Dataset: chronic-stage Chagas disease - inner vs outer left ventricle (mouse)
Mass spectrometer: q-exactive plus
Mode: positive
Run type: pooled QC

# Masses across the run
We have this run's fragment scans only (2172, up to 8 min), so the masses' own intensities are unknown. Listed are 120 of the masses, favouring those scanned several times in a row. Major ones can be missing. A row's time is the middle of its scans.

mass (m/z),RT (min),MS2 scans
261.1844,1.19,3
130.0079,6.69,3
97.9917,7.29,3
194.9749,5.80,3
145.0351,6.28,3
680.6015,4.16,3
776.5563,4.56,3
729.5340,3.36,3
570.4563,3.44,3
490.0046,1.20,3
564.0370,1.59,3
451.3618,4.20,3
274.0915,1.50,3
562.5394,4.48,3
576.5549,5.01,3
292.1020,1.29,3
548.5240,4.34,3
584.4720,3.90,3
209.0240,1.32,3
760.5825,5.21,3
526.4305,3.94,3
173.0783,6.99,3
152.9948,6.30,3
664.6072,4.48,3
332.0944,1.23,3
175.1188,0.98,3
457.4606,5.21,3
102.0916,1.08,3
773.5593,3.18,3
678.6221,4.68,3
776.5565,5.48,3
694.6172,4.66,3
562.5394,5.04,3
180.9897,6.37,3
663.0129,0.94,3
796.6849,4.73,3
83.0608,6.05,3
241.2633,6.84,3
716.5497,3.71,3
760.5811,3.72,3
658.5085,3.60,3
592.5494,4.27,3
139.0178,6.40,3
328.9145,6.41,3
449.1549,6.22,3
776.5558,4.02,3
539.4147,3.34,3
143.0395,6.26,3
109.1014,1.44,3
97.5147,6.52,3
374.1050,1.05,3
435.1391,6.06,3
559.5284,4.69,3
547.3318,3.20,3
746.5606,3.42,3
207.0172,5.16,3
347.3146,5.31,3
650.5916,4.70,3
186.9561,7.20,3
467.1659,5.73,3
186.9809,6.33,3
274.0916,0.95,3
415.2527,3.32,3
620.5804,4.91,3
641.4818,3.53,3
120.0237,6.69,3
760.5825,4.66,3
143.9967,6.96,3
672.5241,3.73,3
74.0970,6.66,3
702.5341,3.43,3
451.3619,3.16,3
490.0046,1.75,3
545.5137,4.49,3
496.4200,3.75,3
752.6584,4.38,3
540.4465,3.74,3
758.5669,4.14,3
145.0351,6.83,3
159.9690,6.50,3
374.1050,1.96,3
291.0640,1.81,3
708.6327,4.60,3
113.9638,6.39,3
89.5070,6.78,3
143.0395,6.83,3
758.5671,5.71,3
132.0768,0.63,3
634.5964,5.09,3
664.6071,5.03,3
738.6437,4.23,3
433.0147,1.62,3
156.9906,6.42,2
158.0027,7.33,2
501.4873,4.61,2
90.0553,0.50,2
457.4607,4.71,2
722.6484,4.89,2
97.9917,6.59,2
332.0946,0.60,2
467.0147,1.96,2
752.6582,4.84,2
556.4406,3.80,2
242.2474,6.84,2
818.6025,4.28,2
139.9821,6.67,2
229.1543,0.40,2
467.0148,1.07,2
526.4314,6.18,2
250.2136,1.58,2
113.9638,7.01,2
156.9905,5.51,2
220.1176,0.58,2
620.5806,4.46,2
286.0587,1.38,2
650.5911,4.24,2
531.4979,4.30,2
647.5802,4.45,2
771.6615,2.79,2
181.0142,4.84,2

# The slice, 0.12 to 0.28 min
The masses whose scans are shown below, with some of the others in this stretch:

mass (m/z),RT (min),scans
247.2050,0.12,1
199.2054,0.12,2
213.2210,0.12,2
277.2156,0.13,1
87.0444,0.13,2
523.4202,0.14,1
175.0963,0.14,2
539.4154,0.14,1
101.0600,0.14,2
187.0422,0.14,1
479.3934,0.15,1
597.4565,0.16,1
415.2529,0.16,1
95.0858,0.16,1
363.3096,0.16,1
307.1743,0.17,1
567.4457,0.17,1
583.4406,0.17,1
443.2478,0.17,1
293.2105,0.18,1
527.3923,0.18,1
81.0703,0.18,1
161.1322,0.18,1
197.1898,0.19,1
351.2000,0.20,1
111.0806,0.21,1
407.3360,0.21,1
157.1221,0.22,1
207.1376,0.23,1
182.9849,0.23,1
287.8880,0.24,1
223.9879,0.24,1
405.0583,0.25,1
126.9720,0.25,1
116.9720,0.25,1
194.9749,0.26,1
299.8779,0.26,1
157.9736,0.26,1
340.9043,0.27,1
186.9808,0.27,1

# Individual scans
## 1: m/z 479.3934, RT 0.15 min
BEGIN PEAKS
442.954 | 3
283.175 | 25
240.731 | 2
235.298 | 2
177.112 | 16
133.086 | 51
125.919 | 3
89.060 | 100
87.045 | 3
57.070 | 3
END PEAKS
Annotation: Likely formula C26H54O7 ([M+H]+, ion C26H55O7+). Likely class: Organooxygen compounds.
Possible structures for C26H54O7 [M+H]+ (probability): 29% 3,6,9,12,15,18-Hexaoxadotriacontan-1-ol, CCCCCCCCCCCCCCOCCOCCOCCOCCOCCOCCO | 5% CCCCCCCCCCCCC(C)OCCOCCOCCOCCOCCOCCO (in silico) | 66% not listed

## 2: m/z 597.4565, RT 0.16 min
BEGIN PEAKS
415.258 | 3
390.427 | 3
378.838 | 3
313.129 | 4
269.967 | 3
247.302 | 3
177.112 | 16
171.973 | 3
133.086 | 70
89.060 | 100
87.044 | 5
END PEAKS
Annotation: Fragments: 177.112 C8H17O4+, 89.060 C4H9O2+, 87.044 C4H7O2+. Likely formula C31H64O10 ([M+H]+, ion C31H65O10+).
Possible structures for C31H64O10 [M+H]+ (probability): 15% CCCCCCCCCCCCCOCCOCCOCCOCCOCCOCCOCCOCCOCCO | 85% not listed

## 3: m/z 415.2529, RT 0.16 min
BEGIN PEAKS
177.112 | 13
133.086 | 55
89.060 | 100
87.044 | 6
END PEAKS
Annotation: Assigned product ions: 177.112 C8H17O4+, 89.060 C4H9O2+. [M+H]+ of C18H38O10: Nonaethylene glycol, OCCOCCOCCOCCOCCOCCOCCOCCOCCO, or an isomer much like it. Likely class: Organooxygen compounds.
Possible structures for C18H38O10 [M+H]+ (probability): 46% Nonaethylene glycol, OCCOCCOCCOCCOCCOCCOCCOCCOCCO | 54% not listed

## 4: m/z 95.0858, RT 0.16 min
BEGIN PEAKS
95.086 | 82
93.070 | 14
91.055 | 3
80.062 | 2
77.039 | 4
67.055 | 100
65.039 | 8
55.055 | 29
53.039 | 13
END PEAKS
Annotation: Assigned ions: 67.055 C5H7+, 65.039 C5H5+, 55.055 C4H7+, 53.039 C4H5+. Ion formula C7H11+; adduct and structure open.

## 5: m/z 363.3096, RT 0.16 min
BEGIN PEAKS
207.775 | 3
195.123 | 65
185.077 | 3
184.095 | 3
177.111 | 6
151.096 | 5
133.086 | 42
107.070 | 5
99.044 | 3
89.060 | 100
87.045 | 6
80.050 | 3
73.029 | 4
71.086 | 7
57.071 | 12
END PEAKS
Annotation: Assigned product ions: 195.123 C8H19O5+, 71.086 C5H11+, 57.071 C4H9+. Likely formula C20H42O5 ([M+H]+, ion C20H43O5+). Likely class: Organooxygen compounds.

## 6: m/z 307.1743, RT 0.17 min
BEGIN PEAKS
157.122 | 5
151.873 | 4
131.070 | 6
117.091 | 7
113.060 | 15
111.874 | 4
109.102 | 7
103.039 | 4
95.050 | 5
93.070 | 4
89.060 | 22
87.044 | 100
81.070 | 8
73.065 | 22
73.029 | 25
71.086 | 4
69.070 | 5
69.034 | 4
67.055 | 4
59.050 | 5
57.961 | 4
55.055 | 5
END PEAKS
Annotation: Ranked ion formulas (unconfirmed): C14H27O7+, score 0.86. Top candidate: [M+H]+ of C14H26O7. Assuming C14H27O7+: assigned ions: 87.044 C4H7O2+, 73.029 C3H5O2+. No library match.

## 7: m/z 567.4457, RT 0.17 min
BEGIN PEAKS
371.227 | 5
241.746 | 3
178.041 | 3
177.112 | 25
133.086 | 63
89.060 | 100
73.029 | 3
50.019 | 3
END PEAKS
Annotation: Peaks explained: 177.112 C8H17O4+, 89.060 C4H9O2+. Likely formula C30H62O9 ([M+H]+, ion C30H63O9+).

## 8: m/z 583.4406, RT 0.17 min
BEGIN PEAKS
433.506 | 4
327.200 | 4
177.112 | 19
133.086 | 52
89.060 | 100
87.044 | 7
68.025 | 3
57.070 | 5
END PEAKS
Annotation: [M+H]+ of C30H62O10; probably Polidocanol, CCCCCCCCCCCCOCCOCCOCCOCCOCCOCCOCCOCCOCCO or a near isomer. Likely class: Organooxygen compounds.
Possible structures for C30H62O10 [M+H]+ (probability): 47% Polidocanol, CCCCCCCCCCCCOCCOCCOCCOCCOCCOCCOCCOCCOCCO | 53% not listed

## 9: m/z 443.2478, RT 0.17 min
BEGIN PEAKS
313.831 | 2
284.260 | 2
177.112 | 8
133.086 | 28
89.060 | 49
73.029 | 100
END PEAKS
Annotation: Fragment formulas: 177.112 C8H17O4+, 89.060 C4H9O2+, 73.029 C3H5O2+. Likely formula C19H38O11 ([M+H]+, ion C19H39O11+).
Possible structures for C19H38O11 [M+H]+ (probability): 17% O=COCCOCCOCCOCCOCCOCCOCCOCCOCCO (in silico) | 5% O=C(O)CCOCCOCCOCCOCCOCCOCCOCCOCCO | 78% not listed

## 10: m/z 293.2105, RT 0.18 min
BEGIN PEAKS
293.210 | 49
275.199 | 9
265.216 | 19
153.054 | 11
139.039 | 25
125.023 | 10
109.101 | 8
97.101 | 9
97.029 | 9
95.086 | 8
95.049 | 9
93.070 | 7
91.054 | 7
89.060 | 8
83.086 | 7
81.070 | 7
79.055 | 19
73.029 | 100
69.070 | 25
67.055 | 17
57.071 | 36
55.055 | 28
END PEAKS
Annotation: Assigned ions: 265.216 C17H29O2+, 139.039 C7H7O3+, 73.029 C3H5O2+, 69.070 C5H9+, 57.071 C4H9+, 55.055 C4H7+. Ion formula C18H29O3+; adduct and structure open.

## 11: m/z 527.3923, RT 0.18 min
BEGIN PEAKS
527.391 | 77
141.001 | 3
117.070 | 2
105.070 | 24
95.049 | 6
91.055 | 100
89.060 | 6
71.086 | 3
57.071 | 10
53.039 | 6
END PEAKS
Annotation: Ranked ion formulas (unconfirmed): C30H55O7+, score 0.78. Top candidate: [M+H]+ of C30H54O7. Assuming C30H55O7+: assigned product ions: 105.070 C8H9+, 91.055 C7H7+, 57.071 C4H9+. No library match.

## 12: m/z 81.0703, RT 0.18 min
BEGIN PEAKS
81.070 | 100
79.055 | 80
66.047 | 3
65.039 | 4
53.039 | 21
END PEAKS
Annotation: Precursor loses C2H4 to 53.039. Fragments with one fitting formula: 79.055 C6H7+, 53.039 C4H5+. Formula: undetermined. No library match.

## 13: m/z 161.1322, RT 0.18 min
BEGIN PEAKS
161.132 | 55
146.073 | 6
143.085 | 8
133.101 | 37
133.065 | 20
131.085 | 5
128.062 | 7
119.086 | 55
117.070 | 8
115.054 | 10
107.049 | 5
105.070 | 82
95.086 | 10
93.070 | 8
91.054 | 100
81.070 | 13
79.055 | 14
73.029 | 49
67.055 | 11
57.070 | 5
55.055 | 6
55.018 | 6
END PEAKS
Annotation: Fragment formulas: 105.070 C8H9+, 91.054 C7H7+. Ion formula C12H17+; adduct and structure open.
Possible structures for C12H18O [M+H-H2O]+ (probability): 19% 1-ethenyl-2-methyl-5-prop-1-en-2-ylcyclohex-2-en-1-ol, C=CC1(O)CC(C(=C)C)CC=C1C | 81% not listed

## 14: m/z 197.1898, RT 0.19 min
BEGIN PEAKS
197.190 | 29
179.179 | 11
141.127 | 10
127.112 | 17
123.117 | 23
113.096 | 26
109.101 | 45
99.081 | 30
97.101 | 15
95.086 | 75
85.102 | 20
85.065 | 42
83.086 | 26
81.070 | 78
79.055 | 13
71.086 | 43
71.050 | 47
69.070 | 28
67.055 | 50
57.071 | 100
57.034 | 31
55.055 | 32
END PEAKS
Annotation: Fragment formulas: 81.070 C6H9+, 57.071 C4H9+. Ion formula C13H25O+; adduct and structure open.

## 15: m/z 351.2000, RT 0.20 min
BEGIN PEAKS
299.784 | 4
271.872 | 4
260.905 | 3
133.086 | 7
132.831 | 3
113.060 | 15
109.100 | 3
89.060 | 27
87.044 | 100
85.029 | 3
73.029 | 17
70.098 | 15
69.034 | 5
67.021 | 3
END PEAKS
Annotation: Fragments: 89.060 C4H9O2+, 87.044 C4H7O2+, 73.029 C3H5O2+. Likely formula C16H30O8 ([M+H]+, ion C16H31O8+).

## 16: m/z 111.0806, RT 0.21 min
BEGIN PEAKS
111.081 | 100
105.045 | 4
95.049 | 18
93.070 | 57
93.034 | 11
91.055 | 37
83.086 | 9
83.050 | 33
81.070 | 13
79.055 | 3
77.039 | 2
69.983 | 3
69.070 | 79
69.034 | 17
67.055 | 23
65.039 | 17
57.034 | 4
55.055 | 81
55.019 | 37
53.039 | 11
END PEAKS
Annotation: Assigned product ions: 93.070 C7H9+, 69.070 C5H9+, 55.055 C4H7+. Ion formula C7H11O+; adduct and structure open.

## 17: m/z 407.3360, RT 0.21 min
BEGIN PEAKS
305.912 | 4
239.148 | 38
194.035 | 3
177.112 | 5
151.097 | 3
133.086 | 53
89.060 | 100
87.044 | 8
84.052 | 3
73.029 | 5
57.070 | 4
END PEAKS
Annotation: Fragment formulas: 87.044 C4H7O2+, 73.029 C3H5O2+. [M+H]+ of C22H46O6; probably Laureth-5, CCCCCCCCCCCCOCCOCCOCCOCCOCCO or a near isomer. Likely class: Organooxygen compounds.
Possible structures for C22H46O6 [M+H]+ (probability): 36% Laureth-5, CCCCCCCCCCCCOCCOCCOCCOCCOCCO | 4% CCCCCCCCC(C)CCOCCOCCOCCOCCOCCO | 3% CCCCCCC(C)CCCCOCCOCCOCCOCCOCCO | 57% not listed

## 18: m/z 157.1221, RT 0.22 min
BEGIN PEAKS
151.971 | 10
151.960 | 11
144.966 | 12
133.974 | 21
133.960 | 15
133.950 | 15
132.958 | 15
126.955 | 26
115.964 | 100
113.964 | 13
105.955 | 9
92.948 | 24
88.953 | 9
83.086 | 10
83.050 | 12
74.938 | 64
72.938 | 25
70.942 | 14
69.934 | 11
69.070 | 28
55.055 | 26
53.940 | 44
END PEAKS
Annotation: Peaks explained: 83.086 C6H11+, 83.050 C5H7O+, 69.070 C5H9+, 55.055 C4H7+. Ion formula probably C9H17O2+. Some main peaks are unassigned, so the spectrum may be mixed.

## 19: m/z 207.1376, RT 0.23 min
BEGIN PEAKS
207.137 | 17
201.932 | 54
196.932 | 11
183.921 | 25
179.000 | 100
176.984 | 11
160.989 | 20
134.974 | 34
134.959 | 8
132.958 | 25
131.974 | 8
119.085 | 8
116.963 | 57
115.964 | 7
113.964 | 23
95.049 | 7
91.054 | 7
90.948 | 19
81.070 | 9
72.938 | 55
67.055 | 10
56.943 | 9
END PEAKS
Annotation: Fragment formulas: 119.085 C9H11+, 91.054 C7H7+, 81.070 C6H9+, 67.055 C5H7+. Ion formula probably C13H19O2+. Some main peaks are unassigned, so the spectrum may be mixed.

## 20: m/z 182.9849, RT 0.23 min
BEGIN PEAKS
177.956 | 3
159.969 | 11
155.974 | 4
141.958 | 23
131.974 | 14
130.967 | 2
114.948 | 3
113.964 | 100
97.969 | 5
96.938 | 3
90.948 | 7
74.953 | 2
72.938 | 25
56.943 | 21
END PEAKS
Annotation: Likely inorganic or metal-containing ion.

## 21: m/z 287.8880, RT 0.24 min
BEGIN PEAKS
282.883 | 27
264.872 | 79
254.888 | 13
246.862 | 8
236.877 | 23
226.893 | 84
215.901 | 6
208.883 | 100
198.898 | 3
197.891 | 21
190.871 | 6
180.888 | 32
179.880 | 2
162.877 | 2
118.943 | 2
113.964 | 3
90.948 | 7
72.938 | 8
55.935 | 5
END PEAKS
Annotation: Likely inorganic or metal-containing ion.

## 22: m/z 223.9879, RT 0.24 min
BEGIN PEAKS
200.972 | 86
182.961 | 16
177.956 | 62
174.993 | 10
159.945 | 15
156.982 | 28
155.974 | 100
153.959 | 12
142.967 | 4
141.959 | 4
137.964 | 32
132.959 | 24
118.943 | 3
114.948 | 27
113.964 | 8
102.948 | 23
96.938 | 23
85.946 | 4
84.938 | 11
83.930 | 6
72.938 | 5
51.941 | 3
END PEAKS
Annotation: Likely inorganic or metal-containing ion.

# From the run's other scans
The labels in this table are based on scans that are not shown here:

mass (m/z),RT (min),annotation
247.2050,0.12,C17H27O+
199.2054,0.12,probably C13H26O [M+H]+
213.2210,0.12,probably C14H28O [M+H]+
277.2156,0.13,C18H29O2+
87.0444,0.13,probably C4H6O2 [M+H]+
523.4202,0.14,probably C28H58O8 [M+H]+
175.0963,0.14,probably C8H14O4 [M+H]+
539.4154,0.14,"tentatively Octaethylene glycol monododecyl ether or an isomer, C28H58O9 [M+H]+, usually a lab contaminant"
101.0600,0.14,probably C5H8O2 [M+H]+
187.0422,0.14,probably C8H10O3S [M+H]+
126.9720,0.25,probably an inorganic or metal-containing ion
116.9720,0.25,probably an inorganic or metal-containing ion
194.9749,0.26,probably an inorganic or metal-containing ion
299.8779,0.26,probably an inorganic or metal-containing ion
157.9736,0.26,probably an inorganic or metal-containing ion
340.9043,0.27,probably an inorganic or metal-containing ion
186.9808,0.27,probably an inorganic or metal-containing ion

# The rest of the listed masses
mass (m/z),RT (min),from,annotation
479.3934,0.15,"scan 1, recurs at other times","probably C26H54O7 [M+H]+ (perhaps background, or a peak's tail)"
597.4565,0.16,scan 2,probably C31H64O10 [M+H]+
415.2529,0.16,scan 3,"Nonaethylene glycol or an isomer, C18H38O10 [M+H]+, usually a lab contaminant"
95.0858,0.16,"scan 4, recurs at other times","C7H11+ (perhaps background, or a peak's tail)"
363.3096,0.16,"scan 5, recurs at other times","probably C20H42O5 [M+H]+ (perhaps background, or a peak's tail)"
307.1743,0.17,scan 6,unlabelled
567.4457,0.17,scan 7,probably C30H62O9 [M+H]+
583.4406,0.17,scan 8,"likely Polidocanol or an isomer, C30H62O10 [M+H]+, usually a lab contaminant"
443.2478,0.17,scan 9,"probably C19H38O11 [M+H]+, in a PEG-type series, so probably a contaminant"
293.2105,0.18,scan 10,C18H29O3+
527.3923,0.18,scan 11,unlabelled
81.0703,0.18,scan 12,unlabelled
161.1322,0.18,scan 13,C12H17+
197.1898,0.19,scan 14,C13H25O+
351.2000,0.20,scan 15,probably C16H30O8 [M+H]+
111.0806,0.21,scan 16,C7H11O+
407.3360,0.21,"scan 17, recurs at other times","likely Laureth-5 or an isomer, C22H46O6 [M+H]+, usually a lab contaminant (perhaps background, or a peak's tail)"
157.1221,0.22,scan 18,tentatively C9H17O2+ (the spectrum may be mixed)
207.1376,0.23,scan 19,tentatively C13H19O2+ (the spectrum may be mixed)
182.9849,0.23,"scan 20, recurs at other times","probably an inorganic or metal-containing ion (perhaps background, or a peak's tail)"
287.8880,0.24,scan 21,probably an inorganic or metal-containing ion
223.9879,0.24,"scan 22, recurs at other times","probably an inorganic or metal-containing ion (perhaps background, or a peak's tail)"
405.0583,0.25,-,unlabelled